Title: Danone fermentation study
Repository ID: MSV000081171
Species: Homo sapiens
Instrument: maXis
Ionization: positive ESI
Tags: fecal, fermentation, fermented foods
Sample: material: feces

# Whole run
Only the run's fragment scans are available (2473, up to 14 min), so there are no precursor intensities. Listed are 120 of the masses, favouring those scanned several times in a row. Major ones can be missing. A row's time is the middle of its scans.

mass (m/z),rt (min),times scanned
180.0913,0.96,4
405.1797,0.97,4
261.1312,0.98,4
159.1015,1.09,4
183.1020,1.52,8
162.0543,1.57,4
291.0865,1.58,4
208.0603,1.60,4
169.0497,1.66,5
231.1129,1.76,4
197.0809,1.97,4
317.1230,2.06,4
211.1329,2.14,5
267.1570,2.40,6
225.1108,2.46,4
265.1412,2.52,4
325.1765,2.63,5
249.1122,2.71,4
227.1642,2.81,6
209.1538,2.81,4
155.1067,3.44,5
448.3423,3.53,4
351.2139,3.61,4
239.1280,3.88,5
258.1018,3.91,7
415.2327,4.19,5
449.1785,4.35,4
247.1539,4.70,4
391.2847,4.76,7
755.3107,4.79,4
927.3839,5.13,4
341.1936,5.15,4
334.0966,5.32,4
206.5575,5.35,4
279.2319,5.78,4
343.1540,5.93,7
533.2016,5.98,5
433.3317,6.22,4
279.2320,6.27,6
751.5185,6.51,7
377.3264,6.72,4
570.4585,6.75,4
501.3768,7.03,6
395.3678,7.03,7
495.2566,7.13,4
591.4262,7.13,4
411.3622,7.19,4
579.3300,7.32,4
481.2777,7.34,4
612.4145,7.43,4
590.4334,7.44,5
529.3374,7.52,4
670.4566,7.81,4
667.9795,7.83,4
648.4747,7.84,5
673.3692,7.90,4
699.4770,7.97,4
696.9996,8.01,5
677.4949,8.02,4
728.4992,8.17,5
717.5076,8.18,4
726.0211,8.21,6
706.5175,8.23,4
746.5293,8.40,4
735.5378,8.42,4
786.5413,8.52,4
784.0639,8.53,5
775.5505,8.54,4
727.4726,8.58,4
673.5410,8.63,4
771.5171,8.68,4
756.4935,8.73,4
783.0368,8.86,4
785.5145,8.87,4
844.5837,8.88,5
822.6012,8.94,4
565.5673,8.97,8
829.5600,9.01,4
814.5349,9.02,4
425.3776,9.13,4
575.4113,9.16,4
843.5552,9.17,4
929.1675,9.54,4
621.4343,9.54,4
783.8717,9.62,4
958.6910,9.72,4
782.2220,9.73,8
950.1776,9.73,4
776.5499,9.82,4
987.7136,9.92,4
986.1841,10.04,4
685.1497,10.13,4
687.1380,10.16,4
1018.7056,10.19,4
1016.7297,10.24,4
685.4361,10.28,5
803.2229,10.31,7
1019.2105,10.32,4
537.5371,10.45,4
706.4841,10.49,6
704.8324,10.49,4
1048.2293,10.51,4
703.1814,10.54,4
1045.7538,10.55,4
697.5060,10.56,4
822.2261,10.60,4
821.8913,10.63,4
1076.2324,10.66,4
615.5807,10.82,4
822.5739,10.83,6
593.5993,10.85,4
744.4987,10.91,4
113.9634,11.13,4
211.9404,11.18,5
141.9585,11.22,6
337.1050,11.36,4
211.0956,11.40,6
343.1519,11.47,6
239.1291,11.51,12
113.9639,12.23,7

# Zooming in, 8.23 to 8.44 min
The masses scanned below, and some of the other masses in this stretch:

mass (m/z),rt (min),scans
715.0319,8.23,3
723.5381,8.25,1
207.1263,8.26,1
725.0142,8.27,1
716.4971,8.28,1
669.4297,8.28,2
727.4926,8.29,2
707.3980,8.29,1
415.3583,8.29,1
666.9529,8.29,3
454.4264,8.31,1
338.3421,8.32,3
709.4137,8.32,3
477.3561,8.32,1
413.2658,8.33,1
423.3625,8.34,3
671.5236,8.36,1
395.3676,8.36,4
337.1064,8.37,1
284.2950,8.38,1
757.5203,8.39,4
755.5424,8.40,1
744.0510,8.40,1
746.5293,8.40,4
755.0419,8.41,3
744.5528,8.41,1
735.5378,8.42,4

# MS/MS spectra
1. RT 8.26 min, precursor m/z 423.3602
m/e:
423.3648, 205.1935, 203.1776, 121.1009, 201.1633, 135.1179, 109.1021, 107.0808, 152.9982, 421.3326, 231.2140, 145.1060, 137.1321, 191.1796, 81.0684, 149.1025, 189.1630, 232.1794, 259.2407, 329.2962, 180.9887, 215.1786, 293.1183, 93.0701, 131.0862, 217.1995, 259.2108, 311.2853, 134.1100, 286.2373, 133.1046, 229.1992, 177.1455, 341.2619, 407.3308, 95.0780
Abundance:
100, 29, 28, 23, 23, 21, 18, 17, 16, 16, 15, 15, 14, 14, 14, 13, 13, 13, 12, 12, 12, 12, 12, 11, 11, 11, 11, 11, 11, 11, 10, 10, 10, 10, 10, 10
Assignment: Small ions: 137.1321 C10H17+, 121.1009 C9H13+, 93.0701 C7H9+. No formula scored well. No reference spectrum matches.

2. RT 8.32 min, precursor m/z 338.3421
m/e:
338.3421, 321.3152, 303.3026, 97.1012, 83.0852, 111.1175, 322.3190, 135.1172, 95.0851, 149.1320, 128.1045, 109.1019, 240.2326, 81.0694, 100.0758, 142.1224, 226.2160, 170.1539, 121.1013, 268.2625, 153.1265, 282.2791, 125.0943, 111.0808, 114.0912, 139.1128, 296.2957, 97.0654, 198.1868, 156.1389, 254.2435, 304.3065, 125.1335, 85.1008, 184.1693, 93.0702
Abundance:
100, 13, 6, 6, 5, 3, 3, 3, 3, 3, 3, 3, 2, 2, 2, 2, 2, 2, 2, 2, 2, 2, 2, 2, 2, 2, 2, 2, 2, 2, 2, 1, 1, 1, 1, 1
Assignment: Tentatively the lipid FA 22:1 amide (C22H43NO, [M+H]+). (p = 0.50).
Peaks: 338.3421 C22H44NO+ precursor; 321.3152 C22H41O+ (NH3 lost); 282.2791 C18H36NO+ (C4H8 lost); 268.2625 C17H34NO+ (C5H10 lost); 240.2326 C15H30NO+ (C7H14 lost); 226.2160 C14H28NO+ (C8H16 lost); 184.1693 C11H22NO+ (C11H22 lost); 170.1539 C10H20NO+ (C12H24 lost); 156.1389 C9H18NO+ (C13H26 lost); 153.1265 C10H17O+ (C12H27N lost); 149.1320 C11H17+; 142.1224 C8H16NO+ (C14H28 lost); 135.1172 C10H15+; 121.1013 C9H13+; 114.0912 C6H12NO+; 111.1175 C8H15+; 111.0808 C7H11O+; 109.1019 C8H13+; 100.0758 C5H10NO+; 97.1012 C7H13+; 97.0654 C6H9O+; 95.0851 C7H11+; 93.0702 C7H9+; 85.1008 C6H13+; 83.0852 C6H11+; 81.0694 C6H9+

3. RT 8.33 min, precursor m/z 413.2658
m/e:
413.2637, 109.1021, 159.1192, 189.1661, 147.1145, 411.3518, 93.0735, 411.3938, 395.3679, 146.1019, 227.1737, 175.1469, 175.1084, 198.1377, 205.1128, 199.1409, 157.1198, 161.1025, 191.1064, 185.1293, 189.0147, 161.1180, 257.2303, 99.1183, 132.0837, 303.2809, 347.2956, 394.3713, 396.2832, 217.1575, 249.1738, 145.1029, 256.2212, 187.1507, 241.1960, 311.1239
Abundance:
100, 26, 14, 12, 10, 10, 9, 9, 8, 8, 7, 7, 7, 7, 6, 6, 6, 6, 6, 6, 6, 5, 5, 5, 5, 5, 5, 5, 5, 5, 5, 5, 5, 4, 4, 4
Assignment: Ion formula probably C24H38NaO4+. A better scan would help confirm this.

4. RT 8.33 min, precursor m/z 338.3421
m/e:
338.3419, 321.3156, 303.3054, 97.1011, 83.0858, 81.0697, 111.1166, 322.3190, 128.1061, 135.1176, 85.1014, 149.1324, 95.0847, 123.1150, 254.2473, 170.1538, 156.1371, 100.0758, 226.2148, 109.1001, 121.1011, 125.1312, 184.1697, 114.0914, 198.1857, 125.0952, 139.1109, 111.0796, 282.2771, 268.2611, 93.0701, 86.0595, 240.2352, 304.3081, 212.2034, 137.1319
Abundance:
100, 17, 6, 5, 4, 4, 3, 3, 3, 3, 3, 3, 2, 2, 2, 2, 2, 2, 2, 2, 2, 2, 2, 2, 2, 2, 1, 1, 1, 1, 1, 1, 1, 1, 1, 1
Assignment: Tentatively the lipid FA 22:1 amide (C22H43NO, [M+H]+). (p = 0.50).
Peaks: 338.3419 C22H44NO+ precursor; 321.3156 C22H41O+ (NH3 lost); 303.3054 C22H39+ (H2O + NH3 lost); 254.2473 C16H32NO+ (C6H12 lost); 198.1857 C12H24NO+ (C10H20 lost); 184.1697 C11H22NO+ (C11H22 lost); 170.1538 C10H20NO+ (C12H24 lost); 149.1324 C11H17+; 139.1109 C9H15O+ (C13H29N lost); 137.1319 C10H17+; 135.1176 C10H15+; 128.1061 C7H14NO+; 125.0952 C8H13O+; 121.1011 C9H13+; 114.0914 C6H12NO+; 111.1166 C8H15+; 111.0796 C7H11O+; 100.0758 C5H10NO+; 97.1011 C7H13+; 95.0847 C7H11+; 93.0701 C7H9+; 86.0595 C4H8NO+; 85.1014 C6H13+; 83.0858 C6H11+; 81.0697 C6H9+

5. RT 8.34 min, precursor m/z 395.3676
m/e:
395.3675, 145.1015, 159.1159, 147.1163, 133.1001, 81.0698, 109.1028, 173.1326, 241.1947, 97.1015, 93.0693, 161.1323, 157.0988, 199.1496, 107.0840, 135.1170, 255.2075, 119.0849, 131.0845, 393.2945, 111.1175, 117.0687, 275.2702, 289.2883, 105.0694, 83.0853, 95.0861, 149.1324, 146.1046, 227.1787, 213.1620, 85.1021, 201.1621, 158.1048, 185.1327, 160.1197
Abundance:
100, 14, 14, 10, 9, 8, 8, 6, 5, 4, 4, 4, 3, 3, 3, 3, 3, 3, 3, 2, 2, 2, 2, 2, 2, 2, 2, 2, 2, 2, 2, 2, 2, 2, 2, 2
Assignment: Ion formula probably C29H47+. (p = 0.88).
Peaks: 395.3675 C29H47+ precursor; 289.2883 C21H37+ (C8H10 lost); 241.1947 C18H25+ (C11H22 lost); 227.1787 C17H23+ (C12H24 lost); 185.1327 C14H17+; 173.1326 C13H17+; 161.1323 C12H17+; 159.1159 C12H15+; 149.1324 C11H17+; 147.1163 C11H15+; 145.1015 C11H13+; 135.1170 C10H15+; 133.1001 C10H13+; 119.0849 C9H11+; 111.1175 C8H15+; 105.0694 C8H9+; 97.1015 C7H13+; 95.0861 C7H11+; 93.0693 C7H9+; 85.1021 C6H13+; 83.0853 C6H11+; 81.0698 C6H9+
Structure candidates, most likely first: Ikshusterol, CCC(CCC(C)C1CCC2C3C(O)C=C4CC(O)CCC4(C)C3CCC12C)C(C)C as [M+H-2H2O]+ 0.19; Stigmast-4-ene-3,6-diol, CCC(CCC(C)C1CCC2C3CC(O)C4=CC(O)CCC4(C)C3CCC12C)C(C)C as [M+H-2H2O]+ 0.04; CCC(CCC(C)C1CCC2C3C=CC4=CC=CCC4(C)C3CCC12C)C(C)C as [M+H]+ 0.04; something else 0.73

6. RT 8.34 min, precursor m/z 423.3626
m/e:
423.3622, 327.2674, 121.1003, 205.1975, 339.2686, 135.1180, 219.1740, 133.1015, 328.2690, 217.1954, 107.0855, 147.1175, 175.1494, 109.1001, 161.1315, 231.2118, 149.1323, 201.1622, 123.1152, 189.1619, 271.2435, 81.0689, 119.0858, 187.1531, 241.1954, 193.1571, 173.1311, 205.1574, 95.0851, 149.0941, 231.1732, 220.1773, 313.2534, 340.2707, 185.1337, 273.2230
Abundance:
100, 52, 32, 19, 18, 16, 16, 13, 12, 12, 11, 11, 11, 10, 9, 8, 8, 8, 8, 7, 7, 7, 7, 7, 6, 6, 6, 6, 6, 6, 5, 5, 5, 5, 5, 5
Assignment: C30H47O+; most likely C30H46O as [M+H]+. No structure assigned. (p = 0.82).
Peaks: 423.3622 C30H47O+ precursor; 339.2686 C24H35O+ (C6H12 lost); 327.2674 C23H35O+ (C7H12 lost); 313.2534 C22H33O+ (C8H14 lost); 241.1954 C18H25+ (C12H22O lost); 219.1740 C15H23O+; 217.1954 C16H25+; 161.1315 C12H17+; 149.1323 C11H17+; 147.1175 C11H15+; 133.1015 C10H13+; 121.1003 C9H13+; 119.0858 C9H11+; 107.0855 C8H11+; 95.0851 C7H11+; 81.0689 C6H9+

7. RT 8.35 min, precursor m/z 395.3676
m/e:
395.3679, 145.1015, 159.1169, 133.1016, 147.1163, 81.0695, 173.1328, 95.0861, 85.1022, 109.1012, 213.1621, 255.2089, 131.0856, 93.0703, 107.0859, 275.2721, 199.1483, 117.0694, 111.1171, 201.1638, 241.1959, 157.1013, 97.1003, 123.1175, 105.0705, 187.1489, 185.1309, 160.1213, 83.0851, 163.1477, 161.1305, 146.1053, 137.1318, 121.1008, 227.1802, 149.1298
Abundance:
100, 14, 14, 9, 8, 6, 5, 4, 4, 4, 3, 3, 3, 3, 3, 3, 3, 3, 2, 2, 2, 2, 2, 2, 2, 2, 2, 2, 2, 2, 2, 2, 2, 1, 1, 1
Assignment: Ion formula probably C29H47+. (p = 0.88). Likely class: Steroids and steroid derivatives.
Peaks: 395.3679 C29H47+ precursor; 241.1959 C18H25+ (C11H22 lost); 227.1802 C17H23+ (C12H24 lost); 201.1638 C15H21+ (C14H26 lost); 199.1483 C15H19+ (C14H28 lost); 187.1489 C14H19+; 173.1328 C13H17+; 163.1477 C12H19+; 159.1169 C12H15+; 157.1013 C12H13+; 147.1163 C11H15+; 145.1015 C11H13+; 137.1318 C10H17+; 133.1016 C10H13+; 131.0856 C10H11+; 123.1175 C9H15+; 121.1008 C9H13+; 117.0694 C9H9+; 111.1171 C8H15+; 109.1012 C8H13+; 107.0859 C8H11+; 105.0705 C8H9+; 97.1003 C7H13+; 95.0861 C7H11+; 93.0703 C7H9+; 83.0851 C6H11+; 81.0695 C6H9+
Structure candidates, most likely first: Ikshusterol, CCC(CCC(C)C1CCC2C3C(O)C=C4CC(O)CCC4(C)C3CCC12C)C(C)C as [M+H-2H2O]+ 0.19; Stigmast-4-ene-3,6-diol, CCC(CCC(C)C1CCC2C3CC(O)C4=CC(O)CCC4(C)C3CCC12C)C(C)C as [M+H-2H2O]+ 0.04; CCC(CCC(C)C1CCC2C3C=CC4=CC=CCC4(C)C3CCC12C)C(C)C as [M+H]+ 0.04; something else 0.73

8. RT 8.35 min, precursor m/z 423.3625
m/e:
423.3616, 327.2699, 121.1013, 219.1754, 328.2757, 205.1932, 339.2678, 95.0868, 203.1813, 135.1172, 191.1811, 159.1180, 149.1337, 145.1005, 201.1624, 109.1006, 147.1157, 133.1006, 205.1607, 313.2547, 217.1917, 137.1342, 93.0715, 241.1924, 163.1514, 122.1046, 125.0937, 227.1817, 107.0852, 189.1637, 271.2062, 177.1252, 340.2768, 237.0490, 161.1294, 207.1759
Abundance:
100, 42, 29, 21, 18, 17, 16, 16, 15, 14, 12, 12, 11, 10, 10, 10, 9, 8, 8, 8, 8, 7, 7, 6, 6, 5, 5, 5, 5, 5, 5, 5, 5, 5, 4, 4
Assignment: Ion formula C30H47O+; adduct and structure open. A better scan would help confirm this.

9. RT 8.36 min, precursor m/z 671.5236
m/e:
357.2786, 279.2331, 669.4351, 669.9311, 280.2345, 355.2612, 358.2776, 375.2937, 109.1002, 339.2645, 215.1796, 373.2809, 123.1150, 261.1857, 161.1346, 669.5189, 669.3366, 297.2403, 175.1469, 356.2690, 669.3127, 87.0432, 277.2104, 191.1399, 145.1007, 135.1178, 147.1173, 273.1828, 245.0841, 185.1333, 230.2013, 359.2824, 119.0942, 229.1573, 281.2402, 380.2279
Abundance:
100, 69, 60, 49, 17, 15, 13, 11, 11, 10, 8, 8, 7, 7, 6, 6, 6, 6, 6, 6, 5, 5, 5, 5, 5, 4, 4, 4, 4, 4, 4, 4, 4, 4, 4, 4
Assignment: Ion formula probably C42H71O6+. A better scan would help confirm this.

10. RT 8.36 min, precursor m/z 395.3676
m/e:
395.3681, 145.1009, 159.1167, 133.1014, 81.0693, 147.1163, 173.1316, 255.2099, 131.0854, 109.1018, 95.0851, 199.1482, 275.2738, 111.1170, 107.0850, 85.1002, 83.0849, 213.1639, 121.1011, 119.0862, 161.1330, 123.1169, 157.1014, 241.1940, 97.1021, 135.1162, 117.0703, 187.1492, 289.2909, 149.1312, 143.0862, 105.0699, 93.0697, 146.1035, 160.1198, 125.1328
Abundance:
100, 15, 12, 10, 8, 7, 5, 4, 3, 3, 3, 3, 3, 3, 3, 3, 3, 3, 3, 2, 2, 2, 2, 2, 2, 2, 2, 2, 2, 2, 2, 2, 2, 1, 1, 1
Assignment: Ion formula probably C29H47+. (p = 0.88).
Peaks: 395.3681 C29H47+ precursor; 275.2738 C20H35+ (C9H12 lost); 255.2099 C19H27+ (C10H20 lost); 241.1940 C18H25+ (C11H22 lost); 213.1639 C16H21+ (C13H26 lost); 199.1482 C15H19+ (C14H28 lost); 173.1316 C13H17+; 161.1330 C12H17+; 159.1167 C12H15+; 157.1014 C12H13+; 147.1163 C11H15+; 145.1009 C11H13+; 143.0862 C11H11+; 135.1162 C10H15+; 133.1014 C10H13+; 131.0854 C10H11+; 125.1328 C9H17+; 123.1169 C9H15+; 121.1011 C9H13+; 119.0862 C9H11+; 117.0703 C9H9+; 111.1170 C8H15+; 109.1018 C8H13+; 107.0850 C8H11+; 105.0699 C8H9+; 97.1021 C7H13+; 95.0851 C7H11+; 93.0697 C7H9+; 85.1002 C6H13+; 83.0849 C6H11+; 81.0693 C6H9+
Structure candidates, most likely first: Ikshusterol, CCC(CCC(C)C1CCC2C3C(O)C=C4CC(O)CCC4(C)C3CCC12C)C(C)C as [M+H-2H2O]+ 0.19; Stigmast-4-ene-3,6-diol, CCC(CCC(C)C1CCC2C3CC(O)C4=CC(O)CCC4(C)C3CCC12C)C(C)C as [M+H-2H2O]+ 0.04; CCC(CCC(C)C1CCC2C3C=CC4=CC=CCC4(C)C3CCC12C)C(C)C as [M+H]+ 0.04; something else 0.73

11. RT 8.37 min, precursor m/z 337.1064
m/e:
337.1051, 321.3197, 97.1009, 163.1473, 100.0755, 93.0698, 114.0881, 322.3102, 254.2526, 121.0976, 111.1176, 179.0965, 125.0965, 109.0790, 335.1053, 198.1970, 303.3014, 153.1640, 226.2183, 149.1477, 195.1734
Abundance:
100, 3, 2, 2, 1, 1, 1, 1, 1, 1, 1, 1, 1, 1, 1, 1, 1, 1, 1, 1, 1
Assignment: Small ions: 153.1640 C11H21+, 100.0755 C5H10NO+, 97.1009 C7H13+, 93.0698 C7H9+. No formula scored well. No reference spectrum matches.

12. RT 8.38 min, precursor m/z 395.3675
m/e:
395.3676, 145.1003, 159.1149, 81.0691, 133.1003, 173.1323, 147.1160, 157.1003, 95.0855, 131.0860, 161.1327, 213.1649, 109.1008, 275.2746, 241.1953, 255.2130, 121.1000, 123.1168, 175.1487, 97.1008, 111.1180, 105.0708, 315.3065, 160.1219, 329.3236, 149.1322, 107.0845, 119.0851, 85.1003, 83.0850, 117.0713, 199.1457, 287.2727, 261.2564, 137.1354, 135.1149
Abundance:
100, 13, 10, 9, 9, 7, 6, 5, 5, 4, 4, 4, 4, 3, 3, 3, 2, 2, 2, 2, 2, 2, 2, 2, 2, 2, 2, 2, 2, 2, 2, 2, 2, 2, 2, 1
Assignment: Ion formula probably C29H47+. (p = 0.88). Likely class: Steroids and steroid derivatives.
Peaks: 395.3676 C29H47+ precursor; 287.2727 C21H35+ (C8H12 lost); 241.1953 C18H25+ (C11H22 lost); 175.1487 C13H19+; 173.1323 C13H17+; 161.1327 C12H17+; 157.1003 C12H13+; 149.1322 C11H17+; 147.1160 C11H15+; 145.1003 C11H13+; 133.1003 C10H13+; 131.0860 C10H11+; 123.1168 C9H15+; 119.0851 C9H11+; 109.1008 C8H13+; 105.0708 C8H9+; 97.1008 C7H13+; 95.0855 C7H11+; 85.1003 C6H13+; 83.0850 C6H11+; 81.0691 C6H9+
Structure candidates, most likely first: Ikshusterol, CCC(CCC(C)C1CCC2C3C(O)C=C4CC(O)CCC4(C)C3CCC12C)C(C)C as [M+H-2H2O]+ 0.19; Stigmast-4-ene-3,6-diol, CCC(CCC(C)C1CCC2C3CC(O)C4=CC(O)CCC4(C)C3CCC12C)C(C)C as [M+H-2H2O]+ 0.04; CCC(CCC(C)C1CCC2C3C=CC4=CC=CCC4(C)C3CCC12C)C(C)C as [M+H]+ 0.04; something else 0.73

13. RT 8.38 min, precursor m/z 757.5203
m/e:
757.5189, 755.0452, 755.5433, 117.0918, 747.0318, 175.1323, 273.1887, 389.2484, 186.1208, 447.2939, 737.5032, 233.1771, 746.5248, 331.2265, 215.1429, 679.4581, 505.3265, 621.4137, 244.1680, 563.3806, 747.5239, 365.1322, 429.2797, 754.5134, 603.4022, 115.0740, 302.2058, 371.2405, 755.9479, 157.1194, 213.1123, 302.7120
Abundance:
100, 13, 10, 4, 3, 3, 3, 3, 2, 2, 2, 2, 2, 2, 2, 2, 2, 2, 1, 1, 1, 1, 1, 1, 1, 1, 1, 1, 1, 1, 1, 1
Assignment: Ion formula probably C41H75NO9P+. What was isolated is the M+1 isotope of that ion.

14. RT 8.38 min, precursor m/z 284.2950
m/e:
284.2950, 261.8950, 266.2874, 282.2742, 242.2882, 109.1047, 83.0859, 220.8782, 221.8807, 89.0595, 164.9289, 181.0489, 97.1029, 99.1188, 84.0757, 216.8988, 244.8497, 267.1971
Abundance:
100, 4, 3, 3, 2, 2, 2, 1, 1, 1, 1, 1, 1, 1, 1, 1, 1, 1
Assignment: Ion formula probably C18H38NO+.

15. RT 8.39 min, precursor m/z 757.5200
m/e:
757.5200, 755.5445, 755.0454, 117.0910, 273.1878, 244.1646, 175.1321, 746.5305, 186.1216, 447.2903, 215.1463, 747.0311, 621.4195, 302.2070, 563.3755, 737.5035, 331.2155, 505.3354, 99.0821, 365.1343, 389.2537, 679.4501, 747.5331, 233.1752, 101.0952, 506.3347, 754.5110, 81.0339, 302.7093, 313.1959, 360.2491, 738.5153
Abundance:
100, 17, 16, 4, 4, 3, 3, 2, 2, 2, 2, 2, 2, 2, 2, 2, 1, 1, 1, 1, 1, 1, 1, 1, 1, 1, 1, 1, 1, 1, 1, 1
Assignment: Small ions: 117.0910 C6H13O2+, 81.0339 C5H5O+. No formula scored well. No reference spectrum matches.

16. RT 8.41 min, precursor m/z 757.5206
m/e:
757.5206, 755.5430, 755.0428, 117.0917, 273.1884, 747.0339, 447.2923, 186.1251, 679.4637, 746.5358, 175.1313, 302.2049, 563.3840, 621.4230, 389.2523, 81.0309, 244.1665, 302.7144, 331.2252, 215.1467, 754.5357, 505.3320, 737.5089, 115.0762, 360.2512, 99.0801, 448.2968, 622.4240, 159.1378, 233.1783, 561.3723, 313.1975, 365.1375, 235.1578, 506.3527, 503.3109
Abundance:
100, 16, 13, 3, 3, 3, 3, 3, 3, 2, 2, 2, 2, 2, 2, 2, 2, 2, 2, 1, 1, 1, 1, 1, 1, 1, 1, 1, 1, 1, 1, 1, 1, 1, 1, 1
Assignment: Ion formula probably C41H75NO9P+. What was isolated is the M+1 isotope of that ion.

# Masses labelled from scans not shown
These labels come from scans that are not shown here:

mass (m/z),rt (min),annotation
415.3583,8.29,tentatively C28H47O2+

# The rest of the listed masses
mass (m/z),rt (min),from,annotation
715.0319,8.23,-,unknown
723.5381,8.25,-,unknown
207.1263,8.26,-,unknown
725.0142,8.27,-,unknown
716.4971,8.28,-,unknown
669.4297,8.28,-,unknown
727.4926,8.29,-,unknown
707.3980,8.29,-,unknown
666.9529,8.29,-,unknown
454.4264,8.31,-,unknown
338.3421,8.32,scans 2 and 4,"tentatively FA 22:1 amide, C22H43NO [M+H]+, usually a lab contaminant"
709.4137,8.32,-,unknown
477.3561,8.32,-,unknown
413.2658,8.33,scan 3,tentatively C24H38NaO4+
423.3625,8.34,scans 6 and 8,probably C30H46O [M+H]+
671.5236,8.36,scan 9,tentatively C42H71O6+
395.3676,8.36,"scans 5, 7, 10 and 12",tentatively C29H47+
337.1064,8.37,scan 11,unknown
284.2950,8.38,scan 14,tentatively C18H38NO+
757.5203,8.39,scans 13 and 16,perhaps an isotope peak of C41H75NO9P+
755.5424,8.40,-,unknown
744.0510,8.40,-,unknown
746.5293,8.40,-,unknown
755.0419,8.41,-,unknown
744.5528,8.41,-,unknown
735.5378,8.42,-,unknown